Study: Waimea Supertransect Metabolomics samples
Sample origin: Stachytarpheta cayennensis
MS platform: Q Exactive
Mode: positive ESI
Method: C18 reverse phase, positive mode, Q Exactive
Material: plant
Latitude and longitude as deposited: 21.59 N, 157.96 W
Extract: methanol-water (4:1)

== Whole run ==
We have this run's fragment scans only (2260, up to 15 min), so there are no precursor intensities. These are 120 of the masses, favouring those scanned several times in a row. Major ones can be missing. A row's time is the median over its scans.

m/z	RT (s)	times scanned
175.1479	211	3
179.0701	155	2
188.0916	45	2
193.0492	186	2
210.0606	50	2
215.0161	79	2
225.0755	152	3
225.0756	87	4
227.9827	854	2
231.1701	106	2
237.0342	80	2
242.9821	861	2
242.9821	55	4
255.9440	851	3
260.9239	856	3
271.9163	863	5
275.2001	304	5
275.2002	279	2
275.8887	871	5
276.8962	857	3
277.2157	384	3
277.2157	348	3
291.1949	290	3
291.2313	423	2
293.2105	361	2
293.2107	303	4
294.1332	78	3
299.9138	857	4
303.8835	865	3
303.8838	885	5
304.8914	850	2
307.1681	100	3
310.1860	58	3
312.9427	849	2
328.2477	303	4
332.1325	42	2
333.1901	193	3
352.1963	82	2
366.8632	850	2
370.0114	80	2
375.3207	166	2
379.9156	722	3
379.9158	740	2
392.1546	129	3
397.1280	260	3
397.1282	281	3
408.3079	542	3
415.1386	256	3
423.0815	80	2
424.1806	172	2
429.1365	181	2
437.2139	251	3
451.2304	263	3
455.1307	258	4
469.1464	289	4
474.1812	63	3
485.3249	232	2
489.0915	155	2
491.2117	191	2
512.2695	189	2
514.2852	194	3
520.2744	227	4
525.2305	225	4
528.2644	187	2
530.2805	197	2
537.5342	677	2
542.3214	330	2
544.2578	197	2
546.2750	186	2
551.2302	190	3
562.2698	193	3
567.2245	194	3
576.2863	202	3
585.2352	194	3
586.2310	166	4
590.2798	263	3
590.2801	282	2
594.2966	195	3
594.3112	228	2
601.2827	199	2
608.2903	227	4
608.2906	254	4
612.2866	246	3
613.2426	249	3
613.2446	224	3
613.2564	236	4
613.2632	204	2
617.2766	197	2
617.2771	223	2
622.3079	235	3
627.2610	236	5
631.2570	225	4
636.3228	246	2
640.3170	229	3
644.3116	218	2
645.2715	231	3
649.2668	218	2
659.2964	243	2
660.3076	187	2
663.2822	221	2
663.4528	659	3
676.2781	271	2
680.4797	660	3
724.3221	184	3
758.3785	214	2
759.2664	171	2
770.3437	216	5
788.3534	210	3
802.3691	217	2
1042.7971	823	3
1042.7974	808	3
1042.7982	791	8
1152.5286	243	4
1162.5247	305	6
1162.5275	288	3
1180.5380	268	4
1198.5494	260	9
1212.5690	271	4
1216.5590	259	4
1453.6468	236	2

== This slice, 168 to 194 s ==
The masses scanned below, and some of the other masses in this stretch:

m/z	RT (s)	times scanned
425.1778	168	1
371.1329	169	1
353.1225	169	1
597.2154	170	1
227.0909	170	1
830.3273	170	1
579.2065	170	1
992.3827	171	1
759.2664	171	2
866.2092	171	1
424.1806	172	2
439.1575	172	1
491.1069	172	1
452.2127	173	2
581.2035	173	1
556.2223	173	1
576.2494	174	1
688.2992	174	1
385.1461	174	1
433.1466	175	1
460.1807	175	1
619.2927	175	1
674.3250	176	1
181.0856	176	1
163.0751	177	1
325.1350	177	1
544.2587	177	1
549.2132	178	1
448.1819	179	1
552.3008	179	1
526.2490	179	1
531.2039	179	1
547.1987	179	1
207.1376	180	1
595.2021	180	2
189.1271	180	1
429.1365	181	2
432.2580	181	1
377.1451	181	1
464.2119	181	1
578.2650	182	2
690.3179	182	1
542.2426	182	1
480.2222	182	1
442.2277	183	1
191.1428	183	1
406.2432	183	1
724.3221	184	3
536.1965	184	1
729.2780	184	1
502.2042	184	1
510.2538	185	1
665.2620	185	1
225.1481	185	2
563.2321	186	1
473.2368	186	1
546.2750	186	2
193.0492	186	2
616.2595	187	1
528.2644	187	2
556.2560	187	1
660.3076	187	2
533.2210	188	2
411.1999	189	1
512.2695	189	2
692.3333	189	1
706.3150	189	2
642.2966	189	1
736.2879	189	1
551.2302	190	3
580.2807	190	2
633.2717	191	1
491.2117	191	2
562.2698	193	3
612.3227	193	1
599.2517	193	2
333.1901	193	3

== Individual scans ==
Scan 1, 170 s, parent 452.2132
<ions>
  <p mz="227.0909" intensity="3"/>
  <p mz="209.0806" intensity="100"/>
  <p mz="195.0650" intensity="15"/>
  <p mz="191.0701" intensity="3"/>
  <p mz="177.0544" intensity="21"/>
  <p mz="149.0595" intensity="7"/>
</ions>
[M+NH4]+ of C19H30O11; a weak lead is 7-O-Ethylmorroniside, CCOC1CC2C(C(=O)OC)=COC(OC3OC(CO)C(O)C(O)C3O)C2C(C)O1 or something close to it. Confidence 0.51.
Peak formulas, by exact mass:
  m/z 149.0595 C9H9O2+
  m/z 177.0544 C10H9O3+
  m/z 195.0650 C10H11O4+
  m/z 209.0806 C11H13O4+
Possible structures for C19H30O11 [M+NH4]+ (probability):
  7-O-Ethylmorroniside, CCOC1CC2C(C(=O)OC)=COC(OC3OC(CO)C(O)C(O)C3O)C2C(C)O1, p=0.36
  Secologanin dimethyl acetal, C=CC1C(OC2OC(CO)C(O)C(O)C2O)OC=C(C(=O)OC)C1CC(OC)OC, p=0.04
  CCOC1CC(C)(O)C2C(OC3OC(CO)C(O)C(O)C3O)OC=C(C(=O)OC)C12 (in silico), p=0.04
  CCOC1(C)CC(O)C2C(C(=O)OC)=COC(OC3OC(CO)C(O)C(O)C3O)C21 (in silico), p=0.03
  other, p=0.53

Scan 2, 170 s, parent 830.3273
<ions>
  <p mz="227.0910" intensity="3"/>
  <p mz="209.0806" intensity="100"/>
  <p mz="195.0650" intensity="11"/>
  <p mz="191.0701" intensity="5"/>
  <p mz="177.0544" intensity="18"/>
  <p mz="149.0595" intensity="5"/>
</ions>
C34H56NO22+; most likely C17H26O11 as [2M+NH4]+. No structure assigned. Confidence 0.91. Likely class: Prenol lipids. This ion alone may not settle the call.
Peak formulas, by exact mass:
  m/z 149.0595 C9H9O2+
  m/z 177.0544 C10H9O3+
  m/z 191.0701 C11H11O3+
  m/z 195.0650 C10H11O4+
  m/z 209.0806 C11H13O4+

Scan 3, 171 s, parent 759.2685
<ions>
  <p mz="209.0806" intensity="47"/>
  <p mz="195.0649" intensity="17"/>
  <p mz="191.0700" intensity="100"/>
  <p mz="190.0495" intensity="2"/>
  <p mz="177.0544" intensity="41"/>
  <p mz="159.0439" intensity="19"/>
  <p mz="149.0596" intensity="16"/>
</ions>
Formula candidates: C34H47O19+ 0.87. The first would be C34H46O19 as [M+H]+. Under C34H47O19+: fragments: 209.0806 C11H13O4+, 195.0649 C10H11O4+, 191.0700 C11H11O3+, 177.0544 C10H9O3+, 159.0439 C10H7O2+, 149.0596 C9H9O2+.

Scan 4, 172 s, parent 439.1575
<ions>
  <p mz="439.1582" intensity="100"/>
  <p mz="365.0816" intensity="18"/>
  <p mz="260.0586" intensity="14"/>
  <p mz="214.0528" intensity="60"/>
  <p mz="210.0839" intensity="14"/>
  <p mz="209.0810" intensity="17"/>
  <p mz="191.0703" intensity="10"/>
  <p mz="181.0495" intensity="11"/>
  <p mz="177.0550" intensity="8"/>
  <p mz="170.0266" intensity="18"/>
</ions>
Ion formula probably C19H28NaO10+. This scan alone may not settle the call.

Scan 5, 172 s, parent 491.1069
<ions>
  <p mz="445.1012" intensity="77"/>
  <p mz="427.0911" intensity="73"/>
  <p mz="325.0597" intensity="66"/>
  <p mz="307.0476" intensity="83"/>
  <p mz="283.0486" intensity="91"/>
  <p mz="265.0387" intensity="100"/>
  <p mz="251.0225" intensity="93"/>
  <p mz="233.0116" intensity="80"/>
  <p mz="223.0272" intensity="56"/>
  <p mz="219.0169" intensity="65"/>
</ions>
Likely metal adduct ion. Confidence 0.52.

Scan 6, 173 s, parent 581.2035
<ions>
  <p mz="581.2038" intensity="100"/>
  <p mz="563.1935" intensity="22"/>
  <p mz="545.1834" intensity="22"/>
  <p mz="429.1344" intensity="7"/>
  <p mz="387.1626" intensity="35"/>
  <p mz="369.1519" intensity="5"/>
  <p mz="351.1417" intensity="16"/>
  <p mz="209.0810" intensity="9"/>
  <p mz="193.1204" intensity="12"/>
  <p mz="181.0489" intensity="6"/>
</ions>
Ion formula probably C28H35O13+. The selected precursor is its M+2 isotope peak.

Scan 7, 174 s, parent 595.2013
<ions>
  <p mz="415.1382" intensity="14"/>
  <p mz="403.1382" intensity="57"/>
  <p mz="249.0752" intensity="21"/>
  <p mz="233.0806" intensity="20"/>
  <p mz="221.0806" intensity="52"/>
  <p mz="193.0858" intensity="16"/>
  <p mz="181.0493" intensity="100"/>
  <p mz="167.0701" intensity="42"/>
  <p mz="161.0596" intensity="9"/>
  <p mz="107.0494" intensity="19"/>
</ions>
Ion formula C28H35O14+; adduct and structure open. Confidence 1.00.
Peak formulas, by exact mass:
  m/z 107.0494 C7H7O+
  m/z 161.0596 C10H9O2+
  m/z 167.0701 C9H11O3+
  m/z 181.0493 C9H9O4+
  m/z 193.0858 C11H13O3+
  m/z 221.0806 C12H13O4+
  m/z 233.0806 C13H13O4+
  m/z 249.0752 C13H13O5+
  m/z 403.1382 C21H23O8+
  m/z 415.1382 C22H23O8+

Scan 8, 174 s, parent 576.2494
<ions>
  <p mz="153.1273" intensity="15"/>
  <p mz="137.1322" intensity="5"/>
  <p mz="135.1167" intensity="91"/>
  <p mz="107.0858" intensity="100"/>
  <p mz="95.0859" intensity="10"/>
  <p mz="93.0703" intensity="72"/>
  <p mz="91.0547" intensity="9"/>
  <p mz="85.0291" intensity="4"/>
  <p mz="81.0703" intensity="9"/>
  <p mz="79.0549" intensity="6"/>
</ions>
Formula candidates: C22H42NO16+ 0.78. Under C22H42NO16+: peaks explained: 153.1273 C10H17O+, 137.1322 C10H17+, 135.1167 C10H15+, 107.0858 C8H11+, 95.0859 C7H11+, 93.0703 C7H9+, 91.0547 C7H7+, 85.0291 C4H5O2+, 81.0703 C6H9+, 79.0549 C6H7+.

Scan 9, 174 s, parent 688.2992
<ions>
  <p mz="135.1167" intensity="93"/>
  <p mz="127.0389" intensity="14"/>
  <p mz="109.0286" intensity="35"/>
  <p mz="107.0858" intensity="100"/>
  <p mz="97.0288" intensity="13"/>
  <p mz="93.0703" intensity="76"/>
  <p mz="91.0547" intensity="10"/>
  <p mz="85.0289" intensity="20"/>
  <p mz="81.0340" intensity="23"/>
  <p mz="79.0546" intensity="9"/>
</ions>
Formula candidates: C32H50NO13S+ 0.59. Under C32H50NO13S+: fragments: 135.1167 C10H15+, 127.0389 C6H7O3+, 109.0286 C6H5O2+, 107.0858 C8H11+, 97.0288 C5H5O2+, 93.0703 C7H9+, 91.0547 C7H7+, 85.0289 C4H5O2+, 81.0340 C5H5O+, 79.0546 C6H7+.

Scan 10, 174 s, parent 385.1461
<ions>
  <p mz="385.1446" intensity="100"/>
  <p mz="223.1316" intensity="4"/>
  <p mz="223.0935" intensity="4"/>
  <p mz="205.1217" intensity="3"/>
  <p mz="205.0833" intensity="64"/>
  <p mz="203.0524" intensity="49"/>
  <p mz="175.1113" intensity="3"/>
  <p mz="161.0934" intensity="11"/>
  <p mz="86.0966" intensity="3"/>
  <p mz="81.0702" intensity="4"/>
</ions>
Losses from the precursor: C6H12O6 to 205.0833. Low-mass fragments fit 86.0966 C5H12N+, 81.0702 C6H9+. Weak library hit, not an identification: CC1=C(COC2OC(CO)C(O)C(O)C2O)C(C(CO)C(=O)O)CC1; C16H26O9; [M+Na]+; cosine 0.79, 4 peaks.

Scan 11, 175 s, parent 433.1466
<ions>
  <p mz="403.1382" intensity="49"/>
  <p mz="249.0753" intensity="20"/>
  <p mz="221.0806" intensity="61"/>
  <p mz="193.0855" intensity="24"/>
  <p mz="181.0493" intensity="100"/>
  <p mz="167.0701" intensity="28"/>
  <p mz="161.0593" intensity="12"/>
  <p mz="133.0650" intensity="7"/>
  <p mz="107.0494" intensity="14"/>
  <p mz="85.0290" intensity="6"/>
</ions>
C22H25O9+; most likely C22H24O9 as [M+H]+. No structure assigned. Confidence 0.85.
Peak formulas, by exact mass:
  m/z 85.0290 C4H5O2+
  m/z 107.0494 C7H7O+
  m/z 133.0650 C9H9O+
  m/z 161.0593 C10H9O2+
  m/z 167.0701 C9H11O3+
  m/z 181.0493 C9H9O4+
  m/z 193.0855 C11H13O3+
  m/z 221.0806 C12H13O4+
  m/z 249.0753 C13H13O5+
  m/z 403.1382 C21H23O8+ loss of CH2O
Possible structures for C22H24O9 [M+H]+ (probability):
  C=C(C(=O)c1cc(OC)c(O)c(OC)c1)C(CO)C(=O)c1cc(OC)c(O)c(OC)c1, p=0.18
  COc1cc(C2OC(=O)C3C(c4cc(OC)c(O)c(OC)c4)OCC23)cc(OC)c1O (in silico), p=0.09
  other, p=0.73

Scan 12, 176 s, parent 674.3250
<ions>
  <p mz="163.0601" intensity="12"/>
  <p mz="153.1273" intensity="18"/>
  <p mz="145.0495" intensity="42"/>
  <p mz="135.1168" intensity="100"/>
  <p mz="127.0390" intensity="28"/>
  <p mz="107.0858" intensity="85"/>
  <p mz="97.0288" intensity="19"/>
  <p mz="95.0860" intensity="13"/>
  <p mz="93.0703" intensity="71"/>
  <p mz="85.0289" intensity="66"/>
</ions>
C28H52NO17+; most likely C28H48O17 as [M+NH4]+. No structure assigned. Confidence 1.00.
Peak formulas, by exact mass:
  m/z 85.0289 C4H5O2+
  m/z 93.0703 C7H9+
  m/z 95.0860 C7H11+
  m/z 97.0288 C5H5O2+
  m/z 107.0858 C8H11+
  m/z 127.0390 C6H7O3+
  m/z 135.1168 C10H15+
  m/z 145.0495 C6H9O4+
  m/z 153.1273 C10H17O+
  m/z 163.0601 C6H11O5+

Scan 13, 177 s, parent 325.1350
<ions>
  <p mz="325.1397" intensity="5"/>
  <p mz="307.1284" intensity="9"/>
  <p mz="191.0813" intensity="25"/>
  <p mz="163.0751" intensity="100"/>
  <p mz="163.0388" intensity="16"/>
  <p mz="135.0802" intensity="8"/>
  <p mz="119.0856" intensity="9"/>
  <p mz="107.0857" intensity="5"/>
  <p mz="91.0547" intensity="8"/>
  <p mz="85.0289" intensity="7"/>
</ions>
Low-mass fragments fit 135.0802 C9H11O+, 119.0856 C9H11+, 91.0547 C7H7+, 85.0289 C4H5O2+.

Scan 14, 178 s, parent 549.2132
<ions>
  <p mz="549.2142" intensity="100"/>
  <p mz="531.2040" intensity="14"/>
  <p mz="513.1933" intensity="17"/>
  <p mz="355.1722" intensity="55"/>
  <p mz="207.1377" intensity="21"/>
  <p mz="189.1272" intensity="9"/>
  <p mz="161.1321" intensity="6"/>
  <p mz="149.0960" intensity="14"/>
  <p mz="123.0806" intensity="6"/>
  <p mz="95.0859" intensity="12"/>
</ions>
Ion formula probably C22H38NaO14+. This ion alone may not settle the call. Confidence 0.73.
Peak formulas, by exact mass:
  m/z 95.0859 C7H11+
  m/z 123.0806 C8H11O+
  m/z 149.0960 C10H13O+
  m/z 161.1321 C12H17+
  m/z 189.1272 C13H17O+
  m/z 207.1377 C13H19O2+
  m/z 355.1722 C16H28NaO7+
  m/z 531.2040 C22H36NaO13+ loss of H2O
  m/z 549.2142 C22H38NaO14+ (precursor)

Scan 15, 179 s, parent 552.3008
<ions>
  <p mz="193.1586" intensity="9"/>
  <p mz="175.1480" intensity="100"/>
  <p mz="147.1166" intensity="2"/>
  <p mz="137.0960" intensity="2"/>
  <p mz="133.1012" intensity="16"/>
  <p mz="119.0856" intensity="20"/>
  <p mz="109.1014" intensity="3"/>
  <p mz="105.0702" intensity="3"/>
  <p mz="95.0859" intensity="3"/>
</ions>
C25H46NO12+; most likely C25H42O12 as [M+NH4]+. No structure assigned. Confidence 0.99.
Peak formulas, by exact mass:
  m/z 119.0856 C9H11+
  m/z 133.1012 C10H13+
  m/z 175.1480 C13H19+
  m/z 193.1586 C13H21O+
Possible structures for C25H42O12 [M+NH4]+ (probability):
  CC1=C(C=CC(C)OC2OC(CO)C(O)C(O)C2O)C(C)(C)CC(OC2OC(CO)C(O)C(O)C2O)C1, p=0.23
  3-hydroxy-beta-ionol 3-[glucosyl-(1->6)-glucoside], CC1=C(C=CC(C)O)C(C)(C)CC(OC2OC(COC3OC(CO)C(O)C(O)C3O)C(O)C(O)C2O)C1, p=0.06
  other, p=0.71

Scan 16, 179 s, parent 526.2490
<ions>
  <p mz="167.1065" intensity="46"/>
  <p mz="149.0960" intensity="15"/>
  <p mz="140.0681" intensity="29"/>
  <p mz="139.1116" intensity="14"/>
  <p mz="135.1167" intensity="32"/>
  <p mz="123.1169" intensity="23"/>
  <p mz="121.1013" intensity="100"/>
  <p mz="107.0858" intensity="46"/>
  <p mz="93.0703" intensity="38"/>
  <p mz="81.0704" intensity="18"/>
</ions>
C22H40NO13+; most likely C22H36O13 as [M+NH4]+. No structure assigned. Confidence 1.00.
Peak formulas, by exact mass:
  m/z 81.0704 C6H9+
  m/z 93.0703 C7H9+
  m/z 107.0858 C8H11+
  m/z 121.1013 C9H13+
  m/z 123.1169 C9H15+
  m/z 135.1167 C10H15+
  m/z 139.1116 C9H15O+
  m/z 149.0960 C10H13O+
  m/z 167.1065 C10H15O2+

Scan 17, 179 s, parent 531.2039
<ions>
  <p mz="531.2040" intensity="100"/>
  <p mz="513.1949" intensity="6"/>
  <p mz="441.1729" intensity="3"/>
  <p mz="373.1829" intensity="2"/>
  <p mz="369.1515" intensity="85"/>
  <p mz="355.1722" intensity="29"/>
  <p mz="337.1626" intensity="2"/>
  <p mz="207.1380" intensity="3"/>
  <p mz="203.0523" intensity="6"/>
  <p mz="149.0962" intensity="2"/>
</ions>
Appears at about the same time as scan 16, and the two masses fit one molecule, C22H36O13, as [M+NH4]+ there and [M+Na]+ here. That would make the ion C22H36NaO13+.
Peak formulas, by exact mass:
  m/z 203.0523 C6H12NaO6+
  m/z 355.1722 C16H28NaO7+
  m/z 369.1515 C16H26NaO8+
  m/z 513.1949 C22H34NaO12+ loss of H2O
  m/z 531.2040 C22H36NaO13+ (precursor)

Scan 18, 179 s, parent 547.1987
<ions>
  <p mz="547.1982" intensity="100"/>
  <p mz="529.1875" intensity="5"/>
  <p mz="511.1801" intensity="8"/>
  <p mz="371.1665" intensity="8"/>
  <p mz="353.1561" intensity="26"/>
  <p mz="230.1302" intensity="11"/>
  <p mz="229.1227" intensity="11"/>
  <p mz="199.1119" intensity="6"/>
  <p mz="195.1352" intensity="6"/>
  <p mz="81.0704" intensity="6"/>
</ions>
Ion formula probably C22H36NaO14+. Confidence 0.59.
Peak formulas, by exact mass:
  m/z 81.0704 C6H9+
  m/z 195.1352 C10H20NaO2+
  m/z 199.1119 C14H15O+
  m/z 229.1227 C15H17O2+
  m/z 230.1302 C15H18O2+•
  m/z 353.1561 C16H26NaO7+
  m/z 547.1982 C22H36NaO14+ (precursor)

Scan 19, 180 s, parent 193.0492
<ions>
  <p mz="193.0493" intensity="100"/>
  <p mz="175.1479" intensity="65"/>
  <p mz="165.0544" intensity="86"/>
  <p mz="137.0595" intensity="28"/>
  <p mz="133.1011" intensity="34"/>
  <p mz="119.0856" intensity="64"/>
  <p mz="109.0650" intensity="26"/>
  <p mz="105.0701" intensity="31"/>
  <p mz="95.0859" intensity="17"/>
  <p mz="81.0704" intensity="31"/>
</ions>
Ion formula C10H9O4+; adduct and structure open.

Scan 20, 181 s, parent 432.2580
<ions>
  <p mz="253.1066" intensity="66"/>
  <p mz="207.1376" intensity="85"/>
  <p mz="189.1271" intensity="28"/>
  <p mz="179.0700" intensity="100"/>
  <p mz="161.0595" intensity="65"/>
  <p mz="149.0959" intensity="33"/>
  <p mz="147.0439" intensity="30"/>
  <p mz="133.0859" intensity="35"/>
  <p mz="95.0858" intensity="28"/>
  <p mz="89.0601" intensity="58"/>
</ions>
C21H38NO8+; most likely C21H34O8 as [M+NH4]+. No structure assigned. Confidence 0.74.
Peak formulas, by exact mass:
  m/z 89.0601 C4H9O2+
  m/z 95.0858 C7H11+
  m/z 133.0859 C6H13O3+
  m/z 147.0439 C9H7O2+
  m/z 149.0959 C10H13O+
  m/z 161.0595 C10H9O2+
  m/z 179.0700 C10H11O3+
  m/z 189.1271 C13H17O+
  m/z 207.1376 C13H19O2+

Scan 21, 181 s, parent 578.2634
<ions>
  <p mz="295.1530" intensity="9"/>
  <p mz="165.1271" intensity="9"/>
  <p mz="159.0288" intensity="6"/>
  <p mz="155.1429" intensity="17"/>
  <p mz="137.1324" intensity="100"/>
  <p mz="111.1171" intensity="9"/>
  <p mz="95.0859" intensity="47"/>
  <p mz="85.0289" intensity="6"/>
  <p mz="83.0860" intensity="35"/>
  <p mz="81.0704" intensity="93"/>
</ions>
Ion formula probably C22H44NO16+. This ion alone may not settle the call. Confidence 0.61.
Peak formulas, by exact mass:
  m/z 81.0704 C6H9+
  m/z 83.0860 C6H11+
  m/z 85.0289 C4H5O2+
  m/z 95.0859 C7H11+
  m/z 111.1171 C8H15+
  m/z 137.1324 C10H17+
  m/z 155.1429 C10H19O+
  m/z 159.0288 C6H7O5+
  m/z 165.1271 C11H17O+

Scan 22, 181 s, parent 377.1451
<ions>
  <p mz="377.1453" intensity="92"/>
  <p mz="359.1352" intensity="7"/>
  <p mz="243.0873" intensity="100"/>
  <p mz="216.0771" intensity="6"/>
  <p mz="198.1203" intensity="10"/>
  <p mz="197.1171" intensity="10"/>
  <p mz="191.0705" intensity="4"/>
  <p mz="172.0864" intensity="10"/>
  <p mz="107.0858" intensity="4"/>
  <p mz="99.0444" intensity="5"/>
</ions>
[M+H]+ of C17H20N4O6. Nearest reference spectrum Riboflavin, Cc1cc2nc3c(O)nc(=O)nc-3n(CC(O)C(O)C(O)CO)c2cc1C; the fit is partial, so an isomer is as likely.
Peak formulas, by exact mass:
  m/z 99.0444 C5H7O2+
  m/z 172.0864 C10H10N3+
  m/z 216.0771 C11H10N3O2+
  m/z 359.1352 C17H19N4O5+ loss of H2O
  m/z 377.1453 C17H21N4O6+ (precursor)

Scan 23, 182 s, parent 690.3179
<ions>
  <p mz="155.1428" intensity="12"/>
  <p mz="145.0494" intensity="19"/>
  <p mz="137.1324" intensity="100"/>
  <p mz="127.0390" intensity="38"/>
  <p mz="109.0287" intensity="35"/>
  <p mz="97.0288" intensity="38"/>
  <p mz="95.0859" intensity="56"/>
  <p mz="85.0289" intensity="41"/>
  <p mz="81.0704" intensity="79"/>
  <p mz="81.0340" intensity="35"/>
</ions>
C28H52NO18+; most likely C28H48O18 as [M+NH4]+. No structure assigned. Confidence 0.78.
Peak formulas, by exact mass:
  m/z 81.0340 C5H5O+
  m/z 81.0704 C6H9+
  m/z 85.0289 C4H5O2+
  m/z 95.0859 C7H11+
  m/z 97.0288 C5H5O2+
  m/z 109.0287 C6H5O2+
  m/z 127.0390 C6H7O3+
  m/z 137.1324 C10H17+
  m/z 145.0494 C6H9O4+
  m/z 155.1428 C10H19O+

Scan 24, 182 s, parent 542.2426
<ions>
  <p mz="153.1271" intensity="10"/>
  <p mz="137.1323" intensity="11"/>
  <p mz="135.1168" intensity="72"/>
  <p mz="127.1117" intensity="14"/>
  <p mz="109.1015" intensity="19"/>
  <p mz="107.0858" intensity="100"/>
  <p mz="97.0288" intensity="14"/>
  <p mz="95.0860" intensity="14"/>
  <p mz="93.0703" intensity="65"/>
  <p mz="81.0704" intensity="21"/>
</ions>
C22H40NO14+; most likely C22H36O14 as [M+NH4]+. No structure assigned. This scan alone may not settle the call. Confidence 0.79.
Peak formulas, by exact mass:
  m/z 81.0704 C6H9+
  m/z 93.0703 C7H9+
  m/z 95.0860 C7H11+
  m/z 97.0288 C5H5O2+
  m/z 107.0858 C8H11+
  m/z 109.1015 C8H13+
  m/z 127.1117 C8H15O+
  m/z 135.1168 C10H15+
  m/z 137.1323 C10H17+
  m/z 153.1271 C10H17O+

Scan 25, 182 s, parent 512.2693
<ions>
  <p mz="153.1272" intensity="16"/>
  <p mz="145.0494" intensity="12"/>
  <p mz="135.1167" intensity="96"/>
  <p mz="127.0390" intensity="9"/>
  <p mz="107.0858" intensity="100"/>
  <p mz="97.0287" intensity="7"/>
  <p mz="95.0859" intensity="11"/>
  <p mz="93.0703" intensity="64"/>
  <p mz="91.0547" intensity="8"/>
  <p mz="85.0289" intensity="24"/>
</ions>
C22H42NO12+; most likely C22H38O12 as [M+NH4]+. No structure assigned. Confidence 0.99. Likely class: Prenol lipids.
Peak formulas, by exact mass:
  m/z 85.0289 C4H5O2+
  m/z 91.0547 C7H7+
  m/z 93.0703 C7H9+
  m/z 95.0859 C7H11+
  m/z 97.0287 C5H5O2+
  m/z 107.0858 C8H11+
  m/z 127.0390 C6H7O3+
  m/z 135.1167 C10H15+
  m/z 145.0494 C6H9O4+
  m/z 153.1272 C10H17O+

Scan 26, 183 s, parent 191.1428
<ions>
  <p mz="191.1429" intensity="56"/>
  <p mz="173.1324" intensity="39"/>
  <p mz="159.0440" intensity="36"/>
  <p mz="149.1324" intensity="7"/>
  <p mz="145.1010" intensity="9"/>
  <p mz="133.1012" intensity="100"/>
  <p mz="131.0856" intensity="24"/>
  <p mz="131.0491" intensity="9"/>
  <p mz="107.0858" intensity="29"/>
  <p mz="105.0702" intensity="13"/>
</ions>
Ion formula C13H19O+; adduct and structure open. Confidence 1.00.
Peak formulas, by exact mass:
  m/z 105.0702 C8H9+ loss of C5H10O
  m/z 107.0858 C8H11+ loss of C5H8O
  m/z 131.0856 C10H11+ loss of C3H8O
  m/z 133.1012 C10H13+ loss of C3H6O
  m/z 145.1010 C11H13+ loss of C2H6O
  m/z 149.1324 C11H17+ loss of C2H2O
  m/z 173.1324 C13H17+ loss of H2O
  m/z 191.1429 C13H19O+ (precursor)

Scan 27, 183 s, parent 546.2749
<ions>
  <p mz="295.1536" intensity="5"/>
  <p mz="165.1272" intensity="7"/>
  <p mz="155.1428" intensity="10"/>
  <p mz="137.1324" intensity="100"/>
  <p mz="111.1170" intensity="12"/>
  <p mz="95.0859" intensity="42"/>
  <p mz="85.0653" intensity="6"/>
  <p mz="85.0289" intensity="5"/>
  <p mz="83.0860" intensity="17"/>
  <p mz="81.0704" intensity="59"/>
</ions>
C22H44NO14+; most likely C22H40O14 as [M+NH4]+. No structure assigned. Confidence 0.85.
Peak formulas, by exact mass:
  m/z 81.0704 C6H9+
  m/z 83.0860 C6H11+
  m/z 85.0289 C4H5O2+
  m/z 85.0653 C5H9O+
  m/z 95.0859 C7H11+
  m/z 111.1170 C8H15+
  m/z 137.1324 C10H17+
  m/z 155.1428 C10H19O+
  m/z 165.1272 C11H17O+
  m/z 295.1536 C16H23O5+

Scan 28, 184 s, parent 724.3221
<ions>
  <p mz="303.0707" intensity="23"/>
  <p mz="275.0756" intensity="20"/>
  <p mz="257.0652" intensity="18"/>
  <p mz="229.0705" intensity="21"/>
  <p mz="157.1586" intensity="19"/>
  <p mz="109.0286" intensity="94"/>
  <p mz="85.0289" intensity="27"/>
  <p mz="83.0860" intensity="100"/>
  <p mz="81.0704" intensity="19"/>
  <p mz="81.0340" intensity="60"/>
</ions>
Formula candidates: C28H54NO20+ 0.63. Under C28H54NO20+: fragments: 303.0707 C12H15O9+, 275.0756 C11H15O8+, 257.0652 C11H13O7+, 229.0705 C10H13O6+, 157.1586 C10H21O+, 109.0286 C6H5O2+, 85.0289 C4H5O2+, 83.0860 C6H11+, 81.0704 C6H9+, 81.0340 C5H5O+.

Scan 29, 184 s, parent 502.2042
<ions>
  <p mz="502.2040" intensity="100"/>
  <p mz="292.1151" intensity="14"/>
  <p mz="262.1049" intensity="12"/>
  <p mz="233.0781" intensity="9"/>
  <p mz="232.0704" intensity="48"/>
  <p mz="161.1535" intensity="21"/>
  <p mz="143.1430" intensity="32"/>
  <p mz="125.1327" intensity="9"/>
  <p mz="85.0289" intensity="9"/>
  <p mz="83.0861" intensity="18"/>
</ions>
C24H33NNaO9+; most likely C24H33NO9 as [M+Na]+. No structure assigned. Confidence 0.75.
Peak formulas, by exact mass:
  m/z 83.0861 C6H11+
  m/z 85.0289 C4H5O2+
  m/z 125.1327 C9H17+
  m/z 143.1430 C9H19O+
  m/z 161.1535 C9H21O2+
  m/z 232.0704 C11H13NaO4+•
  m/z 233.0781 C11H14NaO4+
  m/z 262.1049 C12H17NNaO4+
  m/z 292.1151 C13H19NNaO5+
  m/z 502.2040 C24H33NNaO9+ (precursor)
Possible structures for C24H33NO9 [M+Na]+ (probability):
  COc1cc(C(NCCO)C(CO)Oc2c(OC)cc(C=CCO)cc2OC)cc(OC)c1O (in silico), p=0.16
  other, p=0.84

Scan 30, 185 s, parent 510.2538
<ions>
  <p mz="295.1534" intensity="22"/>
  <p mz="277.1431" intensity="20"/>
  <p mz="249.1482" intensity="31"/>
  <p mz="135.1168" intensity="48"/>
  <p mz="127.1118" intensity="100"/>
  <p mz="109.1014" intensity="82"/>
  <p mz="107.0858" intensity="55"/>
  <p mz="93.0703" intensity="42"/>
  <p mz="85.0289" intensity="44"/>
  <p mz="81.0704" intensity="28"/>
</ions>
C22H40NO12+; most likely C22H36O12 as [M+NH4]+. No structure assigned. Confidence 0.94.
Peak formulas, by exact mass:
  m/z 81.0704 C6H9+
  m/z 85.0289 C4H5O2+
  m/z 93.0703 C7H9+
  m/z 107.0858 C8H11+
  m/z 109.1014 C8H13+
  m/z 127.1118 C8H15O+
  m/z 135.1168 C10H15+
  m/z 249.1482 C15H21O3+
  m/z 277.1431 C16H21O4+

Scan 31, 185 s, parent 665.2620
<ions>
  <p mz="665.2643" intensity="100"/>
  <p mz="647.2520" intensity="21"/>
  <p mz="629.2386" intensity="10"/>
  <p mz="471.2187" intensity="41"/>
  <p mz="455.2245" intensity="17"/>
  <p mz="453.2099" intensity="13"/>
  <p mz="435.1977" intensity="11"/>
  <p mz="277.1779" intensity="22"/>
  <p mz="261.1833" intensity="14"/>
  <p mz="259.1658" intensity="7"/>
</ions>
Losses from the precursor: H2O to 647.2520. Formula candidates: C32H40F3N4O6S+ 0.50.

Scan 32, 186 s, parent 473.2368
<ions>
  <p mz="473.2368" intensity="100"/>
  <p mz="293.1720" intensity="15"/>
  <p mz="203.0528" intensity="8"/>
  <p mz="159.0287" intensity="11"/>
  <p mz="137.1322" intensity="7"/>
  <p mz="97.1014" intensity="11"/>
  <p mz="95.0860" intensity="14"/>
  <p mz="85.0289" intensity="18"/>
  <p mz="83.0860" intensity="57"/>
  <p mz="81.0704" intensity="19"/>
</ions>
Ion formula probably C21H38NaO10+. This scan alone may not settle the call. Confidence 0.58.
Peak formulas, by exact mass:
  m/z 81.0704 C6H9+
  m/z 83.0860 C6H11+
  m/z 85.0289 C4H5O2+
  m/z 95.0860 C7H11+
  m/z 97.1014 C7H13+
  m/z 137.1322 C10H17+
  m/z 159.0287 C6H7O5+
  m/z 203.0528 C6H12NaO6+
  m/z 293.1720 C15H26NaO4+
  m/z 473.2368 C21H38NaO10+ (precursor)

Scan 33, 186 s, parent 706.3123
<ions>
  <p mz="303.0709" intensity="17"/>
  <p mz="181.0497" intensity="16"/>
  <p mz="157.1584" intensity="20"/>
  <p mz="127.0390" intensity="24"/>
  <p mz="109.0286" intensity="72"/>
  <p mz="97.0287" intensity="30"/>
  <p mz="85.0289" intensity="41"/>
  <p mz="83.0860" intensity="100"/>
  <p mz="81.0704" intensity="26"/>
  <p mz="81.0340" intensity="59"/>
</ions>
Formula candidates: C28H52NO19+ 0.80. Under C28H52NO19+: fragment formulas: 303.0709 C12H15O9+, 181.0497 C9H9O4+, 157.1584 C10H21O+, 127.0390 C6H7O3+, 109.0286 C6H5O2+, 97.0287 C5H5O2+, 85.0289 C4H5O2+, 83.0860 C6H11+, 81.0704 C6H9+, 81.0340 C5H5O+.

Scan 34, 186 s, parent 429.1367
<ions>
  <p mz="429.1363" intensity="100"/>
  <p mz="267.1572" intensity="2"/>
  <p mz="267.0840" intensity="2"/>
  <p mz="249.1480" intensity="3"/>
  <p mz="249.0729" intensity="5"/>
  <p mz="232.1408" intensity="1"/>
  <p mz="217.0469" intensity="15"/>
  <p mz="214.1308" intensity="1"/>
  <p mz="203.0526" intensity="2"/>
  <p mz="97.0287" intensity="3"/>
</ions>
Ion formula probably C17H26NaO11+. Confidence 0.83.
Peak formulas, by exact mass:
  m/z 97.0287 C5H5O2+
  m/z 203.0526 C6H12NaO6+
  m/z 217.0469 C10H10NaO4+
  m/z 249.0729 C11H14NaO5+
  m/z 249.1480 C15H21O3+
  m/z 267.0840 C11H16NaO6+
  m/z 267.1572 C13H24NaO4+
  m/z 429.1363 C17H26NaO11+ (precursor)

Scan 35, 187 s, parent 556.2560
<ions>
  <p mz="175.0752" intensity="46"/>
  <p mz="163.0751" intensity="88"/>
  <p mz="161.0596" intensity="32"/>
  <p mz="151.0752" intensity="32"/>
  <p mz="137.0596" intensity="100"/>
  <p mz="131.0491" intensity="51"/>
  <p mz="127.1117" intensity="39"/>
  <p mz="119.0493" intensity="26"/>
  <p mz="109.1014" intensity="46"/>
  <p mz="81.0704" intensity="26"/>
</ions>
Low-mass fragments fit 127.1117 C8H15O+, 109.1014 C8H13+, 81.0704 C6H9+.

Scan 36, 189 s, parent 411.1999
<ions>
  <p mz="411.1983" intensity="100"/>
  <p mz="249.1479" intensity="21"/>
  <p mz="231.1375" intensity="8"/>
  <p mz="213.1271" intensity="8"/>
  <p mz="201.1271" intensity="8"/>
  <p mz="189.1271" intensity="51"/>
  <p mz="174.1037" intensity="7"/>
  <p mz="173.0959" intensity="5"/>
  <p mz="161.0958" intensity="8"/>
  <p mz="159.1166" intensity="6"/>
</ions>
Losses from the precursor: C6H10O5 to 249.1479, C6H12O6 to 231.1375. Low-mass fragments fit 159.1166 C12H15+. Formula candidates: C21H31O8+ 0.45.

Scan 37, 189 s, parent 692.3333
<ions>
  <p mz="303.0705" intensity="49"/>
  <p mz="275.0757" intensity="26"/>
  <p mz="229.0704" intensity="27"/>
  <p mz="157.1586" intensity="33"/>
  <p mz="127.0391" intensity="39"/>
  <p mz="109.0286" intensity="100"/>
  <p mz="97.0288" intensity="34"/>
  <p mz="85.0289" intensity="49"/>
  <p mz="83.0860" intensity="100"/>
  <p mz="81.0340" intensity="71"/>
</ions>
Ion formula probably C28H54NO18+. Confidence 0.57.
Peak formulas, by exact mass:
  m/z 81.0340 C5H5O+
  m/z 83.0860 C6H11+
  m/z 85.0289 C4H5O2+
  m/z 97.0288 C5H5O2+
  m/z 109.0286 C6H5O2+
  m/z 127.0391 C6H7O3+
  m/z 157.1586 C10H21O+
  m/z 229.0704 C10H13O6+
  m/z 275.0757 C11H15O8+
  m/z 303.0705 C12H15O9+
Possible structures for C28H50O18 [M+NH4]+ (probability):
  CC(C)CCCCCCC(=O)OC1(OC2C(CO)OC(OC3C(CO)OC(O)C(O)C3O)C(O)C2O)OC(CO)C(O)C(O)C1O, p=0.21
  CCCCCCCCCC(=O)OC1(OC2C(CO)OC(OC3C(CO)OC(O)C(O)C3O)C(O)C2O)OC(CO)C(O)C(O)C1O, p=0.09
  COC(=O)CCCCCCCCOC1OC(CO)C(OC2OC(CO)C(O)C(OC3OC(CO)C(O)C(O)C3O)C2O)C(O)C1O, p=0.09
  COC(=O)CCCCCCCCOC1OC(COC2OC(CO)C(O)C(O)C2O)C(O)C(OC2OC(CO)C(O)C(O)C2O)C1O, p=0.03
  other, p=0.58

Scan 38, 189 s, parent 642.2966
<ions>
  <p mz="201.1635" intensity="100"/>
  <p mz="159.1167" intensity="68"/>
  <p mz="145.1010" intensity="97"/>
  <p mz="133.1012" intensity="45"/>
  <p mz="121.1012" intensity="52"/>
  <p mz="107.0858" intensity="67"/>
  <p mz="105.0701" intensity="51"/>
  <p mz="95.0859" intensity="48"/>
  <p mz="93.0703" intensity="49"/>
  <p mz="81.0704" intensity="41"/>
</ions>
Formula candidates: C27H48NO16+ 0.89. Under C27H48NO16+: fragment formulas: 201.1635 C15H21+, 159.1167 C12H15+, 145.1010 C11H13+, 133.1012 C10H13+, 121.1012 C9H13+, 107.0858 C8H11+, 105.0701 C8H9+, 95.0859 C7H11+, 93.0703 C7H9+, 81.0704 C6H9+.

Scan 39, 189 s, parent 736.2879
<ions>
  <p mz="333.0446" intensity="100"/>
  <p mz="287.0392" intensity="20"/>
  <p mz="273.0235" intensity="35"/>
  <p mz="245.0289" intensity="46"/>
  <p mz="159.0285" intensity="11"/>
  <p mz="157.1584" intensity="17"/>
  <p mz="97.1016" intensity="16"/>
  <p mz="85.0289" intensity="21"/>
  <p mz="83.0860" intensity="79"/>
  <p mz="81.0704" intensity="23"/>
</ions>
Low-mass fragments fit 97.1016 C7H13+, 85.0289 C4H5O2+, 83.0860 C6H11+, 81.0704 C6H9+.

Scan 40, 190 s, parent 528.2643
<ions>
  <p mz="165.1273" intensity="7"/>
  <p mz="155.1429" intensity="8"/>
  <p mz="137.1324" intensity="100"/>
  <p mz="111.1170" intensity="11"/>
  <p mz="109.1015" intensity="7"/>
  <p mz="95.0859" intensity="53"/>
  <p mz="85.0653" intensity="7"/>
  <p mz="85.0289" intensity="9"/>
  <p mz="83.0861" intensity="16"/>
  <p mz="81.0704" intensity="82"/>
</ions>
C22H42NO13+; most likely C22H38O13 as [M+NH4]+. No structure assigned. Confidence 0.99.
Peak formulas, by exact mass:
  m/z 81.0704 C6H9+
  m/z 83.0861 C6H11+
  m/z 85.0289 C4H5O2+
  m/z 85.0653 C5H9O+
  m/z 95.0859 C7H11+
  m/z 109.1015 C8H13+
  m/z 111.1170 C8H15+
  m/z 137.1324 C10H17+
  m/z 155.1429 C10H19O+
  m/z 165.1273 C11H17O+

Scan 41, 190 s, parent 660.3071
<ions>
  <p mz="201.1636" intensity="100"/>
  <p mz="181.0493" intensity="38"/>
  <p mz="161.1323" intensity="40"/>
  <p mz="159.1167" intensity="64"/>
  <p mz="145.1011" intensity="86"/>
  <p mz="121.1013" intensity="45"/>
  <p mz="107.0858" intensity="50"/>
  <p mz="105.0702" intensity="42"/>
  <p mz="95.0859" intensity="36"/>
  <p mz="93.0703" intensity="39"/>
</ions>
Formula candidates: C27H50NO17+ 0.70. The first would be C27H46O17 as [M+NH4]+. Under C27H50NO17+: peaks explained: 201.1636 C15H21+, 181.0493 C9H9O4+, 161.1323 C12H17+, 159.1167 C12H15+, 145.1011 C11H13+, 121.1013 C9H13+, 107.0858 C8H11+, 105.0702 C8H9+, 95.0859 C7H11+, 93.0703 C7H9+.

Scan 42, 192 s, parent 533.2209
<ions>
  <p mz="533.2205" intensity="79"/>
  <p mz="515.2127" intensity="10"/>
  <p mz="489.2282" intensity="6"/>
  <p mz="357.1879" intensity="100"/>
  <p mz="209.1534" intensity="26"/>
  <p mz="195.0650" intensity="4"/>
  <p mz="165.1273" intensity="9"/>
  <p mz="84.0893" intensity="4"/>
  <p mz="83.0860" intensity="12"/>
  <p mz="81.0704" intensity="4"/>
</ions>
Comes out with scan 40, and the two masses fit one molecule, C22H38O13, as [M+NH4]+ there and [M+Na]+ here. Without that clue: Low-mass fragments fit 165.1273 C11H17O+, 83.0860 C6H11+. Formula candidates: C29H33N4O4S+ 0.12.

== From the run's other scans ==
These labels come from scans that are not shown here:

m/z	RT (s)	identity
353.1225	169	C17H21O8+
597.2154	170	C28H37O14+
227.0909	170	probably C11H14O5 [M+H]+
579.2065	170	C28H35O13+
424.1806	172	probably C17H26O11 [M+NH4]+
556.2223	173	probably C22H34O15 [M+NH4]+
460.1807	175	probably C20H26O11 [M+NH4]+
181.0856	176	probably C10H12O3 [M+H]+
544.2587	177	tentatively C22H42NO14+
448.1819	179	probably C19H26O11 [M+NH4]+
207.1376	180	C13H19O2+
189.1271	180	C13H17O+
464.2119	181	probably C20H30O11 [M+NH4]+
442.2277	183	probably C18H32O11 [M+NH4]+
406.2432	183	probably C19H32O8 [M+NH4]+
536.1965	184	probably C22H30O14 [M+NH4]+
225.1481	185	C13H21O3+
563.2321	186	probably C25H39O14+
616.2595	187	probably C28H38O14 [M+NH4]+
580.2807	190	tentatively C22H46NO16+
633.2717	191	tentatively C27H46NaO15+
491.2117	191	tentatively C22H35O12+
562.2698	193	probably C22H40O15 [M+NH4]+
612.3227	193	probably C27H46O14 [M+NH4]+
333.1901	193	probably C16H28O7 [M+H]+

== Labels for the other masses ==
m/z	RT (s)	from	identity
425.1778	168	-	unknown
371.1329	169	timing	probably [M+H-2H2O]+ of the molecule that gives 424.1806 (C17H26O11)
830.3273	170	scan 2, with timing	probably [2M+NH4]+ of the molecule that gives 424.1806 (C17H26O11)
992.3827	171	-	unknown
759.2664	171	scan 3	unknown
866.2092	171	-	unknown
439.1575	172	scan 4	tentatively C19H28NaO10+
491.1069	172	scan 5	probably a metal adduct ion
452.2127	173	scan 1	tentatively 7-O-Ethylmorroniside or an isomer, C19H30O11 [M+NH4]+
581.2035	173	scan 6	perhaps an isotope peak of C28H35O13+
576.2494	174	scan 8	unknown
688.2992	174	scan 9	unknown
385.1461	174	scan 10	unknown
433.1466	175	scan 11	probably C22H24O9 [M+H]+
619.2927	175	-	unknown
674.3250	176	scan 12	probably C28H48O17 [M+NH4]+
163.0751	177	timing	probably [M+H-H2O]+ of the molecule that gives 181.0856 (C10H12O3)
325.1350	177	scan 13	unknown
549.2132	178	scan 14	tentatively C22H38NaO14+
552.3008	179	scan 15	probably C25H42O12 [M+NH4]+
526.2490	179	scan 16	probably C22H36O13 [M+NH4]+
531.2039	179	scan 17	probably C22H36O13 [M+Na]+
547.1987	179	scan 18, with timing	probably [M+Na]+ of the molecule that gives 542.2426 (C22H36O14)
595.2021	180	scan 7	C28H35O14+
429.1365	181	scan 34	tentatively C17H26NaO11+
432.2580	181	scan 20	probably C21H34O8 [M+NH4]+
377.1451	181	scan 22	tentatively Riboflavin or an isomer, C17H20N4O6 [M+H]+
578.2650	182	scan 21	tentatively C22H44NO16+
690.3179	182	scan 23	probably C28H48O18 [M+NH4]+
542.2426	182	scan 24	probably C22H36O14 [M+NH4]+
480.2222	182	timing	probably [M+H]+ of the molecule that gives 502.2042 (C24H33NO9)
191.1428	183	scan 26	C13H19O+
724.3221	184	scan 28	unknown
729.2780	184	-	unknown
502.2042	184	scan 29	probably C24H33NO9 [M+Na]+
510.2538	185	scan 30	probably C22H36O12 [M+NH4]+
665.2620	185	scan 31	unknown
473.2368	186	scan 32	tentatively C21H38NaO10+
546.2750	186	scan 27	probably C22H40O14 [M+NH4]+
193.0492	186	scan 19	probably C10H9O4+
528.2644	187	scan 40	probably C22H38O13 [M+NH4]+
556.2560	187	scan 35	unknown
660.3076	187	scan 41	unknown
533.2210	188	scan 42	unknown
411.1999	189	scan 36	unknown
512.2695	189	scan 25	probably C22H38O12 [M+NH4]+
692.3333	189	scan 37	tentatively C28H54NO18+
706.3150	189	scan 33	unknown
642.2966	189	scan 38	unknown
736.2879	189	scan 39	unknown
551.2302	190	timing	probably [M+Na]+ of the molecule that gives 546.2750 (C22H40O14)
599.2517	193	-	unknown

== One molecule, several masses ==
- At 172 s, 3 masses probably come from one molecule, C17H26O11: 424.1806 [M+NH4]+, 371.1329 [M+H-2H2O]+ and 830.3273 [2M+NH4]+.
- At 176 s, 2 masses probably come from one molecule, C10H12O3: 181.0856 [M+H]+ and 163.0751 [M+H-H2O]+.
- At 182 s, 2 masses probably come from one molecule, C22H36O14: 542.2426 [M+NH4]+ and 547.1987 [M+Na]+.
- At 184 s, 2 masses probably come from one molecule, C24H33NO9: 502.2042 [M+Na]+ and 480.2222 [M+H]+.
- At 186 s, 2 masses probably come from one molecule, C22H40O14: 546.2750 [M+NH4]+ and 551.2302 [M+Na]+.